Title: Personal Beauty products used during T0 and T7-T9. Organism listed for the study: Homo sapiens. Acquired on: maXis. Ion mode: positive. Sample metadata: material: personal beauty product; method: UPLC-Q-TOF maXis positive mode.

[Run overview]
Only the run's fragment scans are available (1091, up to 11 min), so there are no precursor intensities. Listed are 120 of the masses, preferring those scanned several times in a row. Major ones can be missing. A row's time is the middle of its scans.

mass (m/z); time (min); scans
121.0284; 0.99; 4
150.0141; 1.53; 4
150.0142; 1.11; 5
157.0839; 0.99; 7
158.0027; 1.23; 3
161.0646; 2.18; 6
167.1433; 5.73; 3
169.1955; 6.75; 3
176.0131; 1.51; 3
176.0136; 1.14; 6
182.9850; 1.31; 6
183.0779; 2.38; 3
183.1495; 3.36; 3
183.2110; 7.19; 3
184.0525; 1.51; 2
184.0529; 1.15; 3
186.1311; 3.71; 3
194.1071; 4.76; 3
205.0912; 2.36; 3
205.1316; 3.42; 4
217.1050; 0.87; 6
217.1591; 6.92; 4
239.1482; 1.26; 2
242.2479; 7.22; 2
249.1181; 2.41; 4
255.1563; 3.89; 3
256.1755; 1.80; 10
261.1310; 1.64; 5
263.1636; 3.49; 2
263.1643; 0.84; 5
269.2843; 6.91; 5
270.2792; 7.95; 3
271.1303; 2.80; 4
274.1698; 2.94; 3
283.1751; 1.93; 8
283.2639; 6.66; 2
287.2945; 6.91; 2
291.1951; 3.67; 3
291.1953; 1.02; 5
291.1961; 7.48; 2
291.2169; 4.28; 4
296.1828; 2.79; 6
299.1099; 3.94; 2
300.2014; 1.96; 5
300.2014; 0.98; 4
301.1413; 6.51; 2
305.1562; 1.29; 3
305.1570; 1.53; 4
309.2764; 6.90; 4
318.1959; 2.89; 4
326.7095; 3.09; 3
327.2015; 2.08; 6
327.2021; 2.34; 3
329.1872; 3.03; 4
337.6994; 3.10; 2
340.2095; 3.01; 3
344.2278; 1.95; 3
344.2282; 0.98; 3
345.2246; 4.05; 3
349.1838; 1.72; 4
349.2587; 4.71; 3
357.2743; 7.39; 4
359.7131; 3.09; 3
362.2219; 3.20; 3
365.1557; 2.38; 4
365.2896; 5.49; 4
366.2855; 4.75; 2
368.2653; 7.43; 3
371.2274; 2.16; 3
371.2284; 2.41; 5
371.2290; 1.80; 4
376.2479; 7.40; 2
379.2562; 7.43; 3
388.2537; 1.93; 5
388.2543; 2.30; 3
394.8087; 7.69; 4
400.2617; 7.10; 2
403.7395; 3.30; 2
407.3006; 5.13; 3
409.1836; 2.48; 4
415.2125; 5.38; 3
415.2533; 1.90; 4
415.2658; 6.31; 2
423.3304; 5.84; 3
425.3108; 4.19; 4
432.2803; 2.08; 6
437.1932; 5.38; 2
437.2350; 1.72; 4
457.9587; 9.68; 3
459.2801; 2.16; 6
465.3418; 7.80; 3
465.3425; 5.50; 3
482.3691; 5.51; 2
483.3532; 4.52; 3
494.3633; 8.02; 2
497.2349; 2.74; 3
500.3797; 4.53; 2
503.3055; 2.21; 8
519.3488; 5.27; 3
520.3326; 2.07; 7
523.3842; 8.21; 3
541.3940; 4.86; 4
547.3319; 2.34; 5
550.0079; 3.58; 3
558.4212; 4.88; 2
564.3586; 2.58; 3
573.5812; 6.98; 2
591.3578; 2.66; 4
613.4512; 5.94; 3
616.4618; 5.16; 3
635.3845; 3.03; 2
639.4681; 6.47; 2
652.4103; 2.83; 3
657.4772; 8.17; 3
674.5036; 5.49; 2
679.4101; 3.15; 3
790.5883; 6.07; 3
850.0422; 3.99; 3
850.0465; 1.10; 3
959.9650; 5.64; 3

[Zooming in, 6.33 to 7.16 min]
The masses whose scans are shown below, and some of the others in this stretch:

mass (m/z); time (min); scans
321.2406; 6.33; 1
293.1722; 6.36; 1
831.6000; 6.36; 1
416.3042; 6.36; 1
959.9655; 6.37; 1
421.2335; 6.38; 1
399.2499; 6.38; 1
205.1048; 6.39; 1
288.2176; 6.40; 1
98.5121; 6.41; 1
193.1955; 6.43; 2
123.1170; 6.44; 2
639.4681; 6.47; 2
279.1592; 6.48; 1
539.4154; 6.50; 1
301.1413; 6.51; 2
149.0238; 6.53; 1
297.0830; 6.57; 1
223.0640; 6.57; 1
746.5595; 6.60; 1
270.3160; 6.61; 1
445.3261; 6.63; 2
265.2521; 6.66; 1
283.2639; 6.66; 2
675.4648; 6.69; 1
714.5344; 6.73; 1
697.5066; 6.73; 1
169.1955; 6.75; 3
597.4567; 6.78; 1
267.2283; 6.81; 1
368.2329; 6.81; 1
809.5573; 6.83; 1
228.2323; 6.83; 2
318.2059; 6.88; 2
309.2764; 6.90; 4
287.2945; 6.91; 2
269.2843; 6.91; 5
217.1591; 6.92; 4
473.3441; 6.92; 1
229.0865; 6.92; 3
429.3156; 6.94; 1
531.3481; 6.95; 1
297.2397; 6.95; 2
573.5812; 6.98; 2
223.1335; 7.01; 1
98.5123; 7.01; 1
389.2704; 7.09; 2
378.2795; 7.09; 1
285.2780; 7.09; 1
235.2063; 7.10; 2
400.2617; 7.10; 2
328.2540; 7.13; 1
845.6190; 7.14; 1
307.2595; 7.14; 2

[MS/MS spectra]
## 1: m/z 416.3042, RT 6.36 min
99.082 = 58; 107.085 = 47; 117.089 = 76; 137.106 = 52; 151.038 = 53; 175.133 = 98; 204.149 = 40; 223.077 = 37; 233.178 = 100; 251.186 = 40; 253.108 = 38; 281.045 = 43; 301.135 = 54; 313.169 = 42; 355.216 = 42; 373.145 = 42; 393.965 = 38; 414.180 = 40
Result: Fragments with one fitting formula: 107.085 C8H11+, 99.082 C6H11O+. Formula: undetermined. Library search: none.

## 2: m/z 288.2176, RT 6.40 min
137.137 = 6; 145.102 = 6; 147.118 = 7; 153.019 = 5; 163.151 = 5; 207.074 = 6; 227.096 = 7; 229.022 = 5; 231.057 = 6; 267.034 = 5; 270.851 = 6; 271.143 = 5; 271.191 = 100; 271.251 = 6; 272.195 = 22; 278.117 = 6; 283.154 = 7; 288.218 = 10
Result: Tentative composition C15H30NO4+.
Annotated peaks:
  145.102 C11H13+
  271.191 C15H27O4+ loss of NH3
  288.218 C15H30NO4+ precursor

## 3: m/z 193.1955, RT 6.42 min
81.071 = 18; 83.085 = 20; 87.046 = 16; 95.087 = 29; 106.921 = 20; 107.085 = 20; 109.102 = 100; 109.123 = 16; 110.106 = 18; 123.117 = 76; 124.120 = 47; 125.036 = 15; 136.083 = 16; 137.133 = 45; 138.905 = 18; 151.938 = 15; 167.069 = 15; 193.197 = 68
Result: Losses from the precursor: C4H8 to 137.133. Fragments with one fitting formula: 137.133 C10H17+, 123.117 C9H15+, 109.102 C8H13+, 107.085 C8H11+, 83.085 C6H11+, 81.071 C6H9+. Formula: undetermined. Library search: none.

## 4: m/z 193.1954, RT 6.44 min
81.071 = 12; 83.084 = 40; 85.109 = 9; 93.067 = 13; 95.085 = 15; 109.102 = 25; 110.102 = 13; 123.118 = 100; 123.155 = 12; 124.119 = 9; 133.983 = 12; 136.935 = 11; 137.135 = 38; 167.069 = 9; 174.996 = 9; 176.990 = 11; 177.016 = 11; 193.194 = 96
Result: The ion is C14H25+.

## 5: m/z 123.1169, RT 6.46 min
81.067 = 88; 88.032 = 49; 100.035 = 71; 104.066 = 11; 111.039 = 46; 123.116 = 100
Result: Tentative composition C9H15+. This scan alone may not settle the call. Much of the strong signal is not assigned to this ion.

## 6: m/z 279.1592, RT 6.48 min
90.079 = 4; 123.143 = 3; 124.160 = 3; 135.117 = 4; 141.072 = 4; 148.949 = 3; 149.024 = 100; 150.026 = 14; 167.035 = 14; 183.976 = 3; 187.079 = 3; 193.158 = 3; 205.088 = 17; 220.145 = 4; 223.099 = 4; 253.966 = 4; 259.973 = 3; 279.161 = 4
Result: [M+H]+ of C16H22O4; a weak lead is Dibutyl phthalate, CCCCOC(=O)c1ccccc1C(=O)OCCCC or something close to it. This scan alone may not settle the call.
Chance of each structure for C16H22O4 [M+H]+:
  Dibutyl phthalate, CCCCOC(=O)c1ccccc1C(=O)OCCCC: 39%
  Butyl isobutyl phthalate, CCCCOC(=O)c1ccccc1C(=O)OCC(C)C: 8%
  other: 53%
Annotated peaks:
  149.024 C8H5O3+
  167.035 C8H7O4+
  279.161 C16H23O4+ precursor

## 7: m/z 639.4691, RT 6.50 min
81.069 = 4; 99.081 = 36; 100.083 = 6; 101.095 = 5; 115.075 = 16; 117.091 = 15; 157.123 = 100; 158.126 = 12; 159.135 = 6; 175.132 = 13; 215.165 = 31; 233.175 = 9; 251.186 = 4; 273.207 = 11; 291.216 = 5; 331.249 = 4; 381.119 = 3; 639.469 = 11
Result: Ion C33H67O11+, likely [M+H]+ of C33H66O11; structure open.
Annotated peaks:
  99.081 C6H11O+
  101.095 C6H13O+
  115.075 C6H11O2+
  117.091 C6H13O2+
  157.123 C9H17O2+
  175.132 C9H19O3+
  215.165 C12H23O3+
  233.175 C12H25O4+
  251.186 C12H27O5+
  273.207 C15H29O4+
  291.216 C15H31O5+
  331.249 C18H35O5+
  639.469 C33H67O11+ precursor

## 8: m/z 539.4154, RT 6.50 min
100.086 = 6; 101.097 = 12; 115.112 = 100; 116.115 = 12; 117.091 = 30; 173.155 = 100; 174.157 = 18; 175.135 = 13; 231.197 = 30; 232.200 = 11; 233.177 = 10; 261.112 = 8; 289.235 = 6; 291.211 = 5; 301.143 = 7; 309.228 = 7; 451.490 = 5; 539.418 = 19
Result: Ion C28H59O9+, likely [M+H]+ of C28H58O9; structure open.
Chance of each structure for C28H58O9 [M+H]+:
  CCCCOC(C)COC(C)COC(C)COC(C)COC(C)COC(C)COC(C)COC(C)CO: 17%
  CCCCOCC(C)OCC(C)OCC(C)OCC(C)OCC(C)OCC(C)OCC(C)OCC(C)O: 15%
  other: 68%
Annotated peaks:
  101.097 C6H13O+
  115.112 C7H15O+
  117.091 C6H13O2+
  173.155 C10H21O2+
  231.197 C13H27O3+
  233.177 C12H25O4+
  289.235 C16H33O4+
  291.211 C22H27+
  309.228 C15H33O6+
  539.418 C28H59O9+ precursor

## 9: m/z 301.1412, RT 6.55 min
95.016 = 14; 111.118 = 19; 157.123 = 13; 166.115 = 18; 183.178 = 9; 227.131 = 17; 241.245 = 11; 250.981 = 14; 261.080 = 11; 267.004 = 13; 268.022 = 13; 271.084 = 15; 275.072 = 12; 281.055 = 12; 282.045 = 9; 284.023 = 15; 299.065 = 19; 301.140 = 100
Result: Appears at about the same time as scan 6, and together they fit one molecule, C16H22O4, as [M+H]+ there and [M+Na]+ here. That would make the ion C16H22NaO4+.

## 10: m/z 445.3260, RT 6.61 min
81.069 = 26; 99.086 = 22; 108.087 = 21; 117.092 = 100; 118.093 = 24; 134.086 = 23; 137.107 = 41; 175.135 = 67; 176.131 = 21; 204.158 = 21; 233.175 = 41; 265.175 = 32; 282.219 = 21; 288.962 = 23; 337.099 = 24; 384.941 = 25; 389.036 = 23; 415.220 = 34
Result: Fragments with one fitting formula: 137.107 C8H13N2+, 117.092 C6H13O2+. Formula: undetermined. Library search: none.

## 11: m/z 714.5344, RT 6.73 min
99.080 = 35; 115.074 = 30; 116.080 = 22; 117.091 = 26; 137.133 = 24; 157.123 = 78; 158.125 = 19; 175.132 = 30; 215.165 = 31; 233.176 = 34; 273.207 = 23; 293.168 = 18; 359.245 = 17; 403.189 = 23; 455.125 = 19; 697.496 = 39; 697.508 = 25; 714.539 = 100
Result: Losses from the precursor: NH3 to 697.508. Fragments with one fitting formula: 137.133 C10H17+. Formula: undetermined. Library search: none.

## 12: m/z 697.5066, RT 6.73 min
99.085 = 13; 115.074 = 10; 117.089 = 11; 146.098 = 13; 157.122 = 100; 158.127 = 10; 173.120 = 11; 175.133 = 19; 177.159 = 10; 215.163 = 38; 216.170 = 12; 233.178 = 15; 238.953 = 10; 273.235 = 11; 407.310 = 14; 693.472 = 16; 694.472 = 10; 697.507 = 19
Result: Tentative composition C36H73O12+. This scan alone may not settle the call.
Annotated peaks:
  115.074 C6H11O2+
  157.122 C9H17O2+
  175.133 C9H19O3+
  215.163 C12H23O3+
  697.507 C36H73O12+ precursor

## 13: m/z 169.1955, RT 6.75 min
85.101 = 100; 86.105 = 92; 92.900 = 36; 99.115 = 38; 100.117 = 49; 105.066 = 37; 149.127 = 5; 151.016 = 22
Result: Tentative composition C12H25+.

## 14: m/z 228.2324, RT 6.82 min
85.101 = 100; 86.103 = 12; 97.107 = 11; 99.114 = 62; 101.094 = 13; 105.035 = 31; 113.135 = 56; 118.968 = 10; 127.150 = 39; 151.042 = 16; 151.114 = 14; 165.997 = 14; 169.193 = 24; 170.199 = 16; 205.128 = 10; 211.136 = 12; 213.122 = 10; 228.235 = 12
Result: The ion is C14H30NO+. This scan alone may not settle the call. Much of the strong signal is not assigned to this ion.

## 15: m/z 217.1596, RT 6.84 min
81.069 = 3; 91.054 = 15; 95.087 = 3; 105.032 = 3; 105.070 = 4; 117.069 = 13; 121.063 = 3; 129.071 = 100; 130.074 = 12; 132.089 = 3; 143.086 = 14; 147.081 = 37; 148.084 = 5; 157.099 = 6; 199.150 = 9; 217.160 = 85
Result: The ion is C15H21O+. Class: Cinnamaldehydes.
Annotated peaks:
  91.054 C7H7+
  117.069 C9H9+
  129.071 C10H9+ loss of C5H12O
  143.086 C11H11+ loss of C4H10O
  147.081 C10H11O+ loss of C5H10
  217.160 C15H21O+ precursor

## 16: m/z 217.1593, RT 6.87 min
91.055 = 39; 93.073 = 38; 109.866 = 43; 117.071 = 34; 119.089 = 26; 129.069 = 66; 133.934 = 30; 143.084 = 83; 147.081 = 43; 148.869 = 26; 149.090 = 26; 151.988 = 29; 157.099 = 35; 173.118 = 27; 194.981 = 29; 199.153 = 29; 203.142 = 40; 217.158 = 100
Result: Tentative composition C15H21O+. Much of the strong signal is not assigned to this ion.

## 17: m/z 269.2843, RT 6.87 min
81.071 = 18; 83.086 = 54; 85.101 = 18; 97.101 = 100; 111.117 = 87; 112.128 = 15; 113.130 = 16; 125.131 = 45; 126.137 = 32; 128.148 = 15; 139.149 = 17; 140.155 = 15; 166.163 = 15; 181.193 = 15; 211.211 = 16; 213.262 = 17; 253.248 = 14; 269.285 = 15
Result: Ion C18H37O+, likely [M+H]+ of C18H36O; structure open.
Annotated peaks:
  81.071 C6H9+
  83.086 C6H11+
  85.101 C6H13+
  97.101 C7H13+
  111.117 C8H15+
  139.149 C10H19+
  269.285 C18H37O+ precursor

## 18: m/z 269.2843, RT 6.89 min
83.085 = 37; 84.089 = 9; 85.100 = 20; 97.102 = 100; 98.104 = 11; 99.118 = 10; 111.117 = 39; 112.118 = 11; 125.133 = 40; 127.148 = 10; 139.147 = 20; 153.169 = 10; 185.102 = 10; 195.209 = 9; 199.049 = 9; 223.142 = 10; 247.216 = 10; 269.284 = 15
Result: A weak lead: FOH 18:1, C18H36O, [M+H]+.
Annotated peaks:
  83.085 C6H11+
  85.100 C6H13+
  97.102 C7H13+
  111.117 C8H15+
  125.133 C9H17+
  127.148 C9H19+
  139.147 C10H19+
  195.209 C14H27+ loss of C4H10O
  269.284 C18H37O+ precursor

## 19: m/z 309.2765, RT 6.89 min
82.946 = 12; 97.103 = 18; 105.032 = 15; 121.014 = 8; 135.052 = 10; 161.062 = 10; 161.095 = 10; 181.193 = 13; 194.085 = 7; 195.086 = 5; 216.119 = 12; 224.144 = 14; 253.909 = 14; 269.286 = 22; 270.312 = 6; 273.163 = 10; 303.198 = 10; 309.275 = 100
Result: Tentative composition C20H37O2+. This scan alone may not settle the call.

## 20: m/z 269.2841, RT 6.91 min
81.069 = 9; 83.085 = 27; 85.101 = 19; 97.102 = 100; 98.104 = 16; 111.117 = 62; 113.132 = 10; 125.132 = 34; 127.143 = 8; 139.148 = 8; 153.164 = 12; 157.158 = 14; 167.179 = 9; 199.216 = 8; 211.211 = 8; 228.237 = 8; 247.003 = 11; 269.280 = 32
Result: The ion is C18H37O+.
Annotated peaks:
  81.069 C6H9+
  83.085 C6H11+
  85.101 C6H13+
  97.102 C7H13+
  111.117 C8H15+
  113.132 C8H17+
  125.132 C9H17+
  139.148 C10H19+
  153.164 C11H21+
  157.158 C10H21O+
  167.179 C12H23+
  269.280 C18H37O+ precursor

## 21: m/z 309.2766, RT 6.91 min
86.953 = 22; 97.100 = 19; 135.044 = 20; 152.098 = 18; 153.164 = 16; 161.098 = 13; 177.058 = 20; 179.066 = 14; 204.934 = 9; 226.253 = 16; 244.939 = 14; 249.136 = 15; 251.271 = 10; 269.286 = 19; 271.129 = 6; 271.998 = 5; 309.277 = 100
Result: The ion is C20H37O2+. This scan alone may not settle the call.

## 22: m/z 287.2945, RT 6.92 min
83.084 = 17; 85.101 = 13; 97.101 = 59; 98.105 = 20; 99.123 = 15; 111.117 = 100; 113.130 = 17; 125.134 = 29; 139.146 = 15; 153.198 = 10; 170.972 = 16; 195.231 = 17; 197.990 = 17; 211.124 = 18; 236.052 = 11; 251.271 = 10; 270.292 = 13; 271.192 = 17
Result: Tentative composition C18H39O2+.

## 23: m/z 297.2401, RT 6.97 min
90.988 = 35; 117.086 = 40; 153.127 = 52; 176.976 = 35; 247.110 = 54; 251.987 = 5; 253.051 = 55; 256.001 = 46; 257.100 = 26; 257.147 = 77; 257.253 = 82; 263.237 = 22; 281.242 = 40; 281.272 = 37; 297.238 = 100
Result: The ion is C16H34NaO3+. Another ion of the same compound would help confirm this. Much of the strong signal is not assigned to this ion.

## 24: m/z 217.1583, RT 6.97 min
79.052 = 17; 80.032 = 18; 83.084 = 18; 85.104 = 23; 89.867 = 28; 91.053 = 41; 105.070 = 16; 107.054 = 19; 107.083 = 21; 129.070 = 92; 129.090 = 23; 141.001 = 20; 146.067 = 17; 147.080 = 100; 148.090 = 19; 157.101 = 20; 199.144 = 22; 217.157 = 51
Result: The ion is C15H21O+.

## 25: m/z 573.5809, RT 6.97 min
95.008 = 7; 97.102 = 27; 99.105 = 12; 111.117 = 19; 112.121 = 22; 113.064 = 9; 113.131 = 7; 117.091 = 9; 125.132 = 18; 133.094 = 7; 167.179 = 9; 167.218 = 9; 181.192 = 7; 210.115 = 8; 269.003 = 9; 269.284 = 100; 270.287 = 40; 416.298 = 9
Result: Fragments with one fitting formula: 167.179 C12H23+, 125.132 C9H17+, 113.131 C8H17+, 111.117 C8H15+, 97.102 C7H13+. Formula: undetermined. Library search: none.

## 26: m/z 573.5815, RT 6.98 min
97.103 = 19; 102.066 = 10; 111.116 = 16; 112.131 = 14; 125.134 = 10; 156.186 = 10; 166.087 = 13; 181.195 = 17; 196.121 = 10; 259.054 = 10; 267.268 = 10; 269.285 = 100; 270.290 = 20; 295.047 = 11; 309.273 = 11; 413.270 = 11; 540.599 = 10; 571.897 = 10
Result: Fragments with one fitting formula: 111.116 C8H15+. Formula: undetermined. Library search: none.

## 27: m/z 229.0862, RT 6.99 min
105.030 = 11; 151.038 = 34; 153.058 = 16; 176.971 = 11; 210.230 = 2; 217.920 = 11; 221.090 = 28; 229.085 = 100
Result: Tentatively oxybenzone, COc1ccc(C(=O)c2ccccc2)c(O)c1 (C14H12O3, [M+H]+).

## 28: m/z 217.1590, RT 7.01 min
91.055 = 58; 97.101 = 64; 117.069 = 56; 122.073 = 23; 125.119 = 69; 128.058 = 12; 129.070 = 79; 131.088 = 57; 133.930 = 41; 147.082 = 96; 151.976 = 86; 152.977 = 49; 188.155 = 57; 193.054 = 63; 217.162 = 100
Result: Fragments with one fitting formula: 129.070 C10H9+, 97.101 C7H13+, 91.055 C7H7+. Formula: undetermined. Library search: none.

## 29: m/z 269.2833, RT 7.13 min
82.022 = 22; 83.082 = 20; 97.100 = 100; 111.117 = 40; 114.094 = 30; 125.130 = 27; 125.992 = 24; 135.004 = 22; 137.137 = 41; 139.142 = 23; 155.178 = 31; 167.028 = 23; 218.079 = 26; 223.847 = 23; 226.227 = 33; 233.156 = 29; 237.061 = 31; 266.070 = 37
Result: Tentative composition C18H37O+. Much of the strong signal is not assigned to this ion.

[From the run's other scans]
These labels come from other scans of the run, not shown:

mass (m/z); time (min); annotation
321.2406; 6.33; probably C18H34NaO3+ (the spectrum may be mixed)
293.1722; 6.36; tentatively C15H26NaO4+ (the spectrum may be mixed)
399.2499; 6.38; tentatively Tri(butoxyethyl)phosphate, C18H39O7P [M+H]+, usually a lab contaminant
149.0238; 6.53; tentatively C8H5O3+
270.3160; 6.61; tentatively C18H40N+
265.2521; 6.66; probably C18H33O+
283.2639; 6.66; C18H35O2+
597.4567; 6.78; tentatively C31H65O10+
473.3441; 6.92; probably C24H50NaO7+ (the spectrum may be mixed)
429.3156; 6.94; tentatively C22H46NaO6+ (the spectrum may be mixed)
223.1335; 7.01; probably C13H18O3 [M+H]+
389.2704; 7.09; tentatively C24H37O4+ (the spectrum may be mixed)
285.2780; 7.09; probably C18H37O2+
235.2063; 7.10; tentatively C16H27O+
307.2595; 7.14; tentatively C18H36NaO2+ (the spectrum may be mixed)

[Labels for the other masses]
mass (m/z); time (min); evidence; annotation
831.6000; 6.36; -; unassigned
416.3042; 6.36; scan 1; unassigned
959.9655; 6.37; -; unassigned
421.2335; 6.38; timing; probably [M+Na]+ of the molecule that gives 399.2499 (tentatively Tri(butoxyethyl)phosphate), usually a lab contaminant
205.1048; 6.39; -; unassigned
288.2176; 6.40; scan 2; tentatively C15H30NO4+
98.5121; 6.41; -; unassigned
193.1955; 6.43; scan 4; probably C14H25+
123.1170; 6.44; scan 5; tentatively C9H15+ (the spectrum may be mixed)
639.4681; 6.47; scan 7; probably C33H66O11 [M+H]+
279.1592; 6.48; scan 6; tentatively Dibutyl phthalate or an isomer, C16H22O4 [M+H]+, usually a lab contaminant
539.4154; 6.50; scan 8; probably C28H58O9 [M+H]+
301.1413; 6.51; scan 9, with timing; probably [M+Na]+ of the molecule that gives 279.1592 (tentatively Dibutyl phthalate or an isomer), usually a lab contaminant
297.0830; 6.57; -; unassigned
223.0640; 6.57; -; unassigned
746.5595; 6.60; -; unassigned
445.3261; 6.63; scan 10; unassigned
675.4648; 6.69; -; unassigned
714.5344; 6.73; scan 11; unassigned
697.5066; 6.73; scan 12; tentatively C36H73O12+
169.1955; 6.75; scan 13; tentatively C12H25+
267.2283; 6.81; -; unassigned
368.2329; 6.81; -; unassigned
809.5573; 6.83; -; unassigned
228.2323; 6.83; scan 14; probably C14H30NO+ (the spectrum may be mixed)
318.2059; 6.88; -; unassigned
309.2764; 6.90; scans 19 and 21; tentatively C20H37O2+
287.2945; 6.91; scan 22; tentatively C18H39O2+
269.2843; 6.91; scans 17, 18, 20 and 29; tentatively FOH 18:1, C18H36O [M+H]+
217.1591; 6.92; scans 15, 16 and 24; C15H21O+
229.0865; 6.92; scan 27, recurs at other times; tentatively oxybenzone, C14H12O3 [M+H]+ (perhaps background, or a peak's tail)
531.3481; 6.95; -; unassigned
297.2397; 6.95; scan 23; probably C16H34NaO3+ (the spectrum may be mixed)
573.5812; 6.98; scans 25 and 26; unassigned
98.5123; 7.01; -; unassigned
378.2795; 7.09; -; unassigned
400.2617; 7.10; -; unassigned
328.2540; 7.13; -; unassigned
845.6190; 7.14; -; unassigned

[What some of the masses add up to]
- At 6.38 min, 2 masses probably come from one molecule, tentatively Tri(butoxyethyl)phosphate (C18H39O7P), usually a lab contaminant: 399.2499 [M+H]+ and 421.2335 [M+Na]+.
- At 6.48 min, 2 masses probably come from one molecule, tentatively Dibutyl phthalate or an isomer (C16H22O4), usually a lab contaminant: 279.1592 [M+H]+ and 301.1413 [M+Na]+.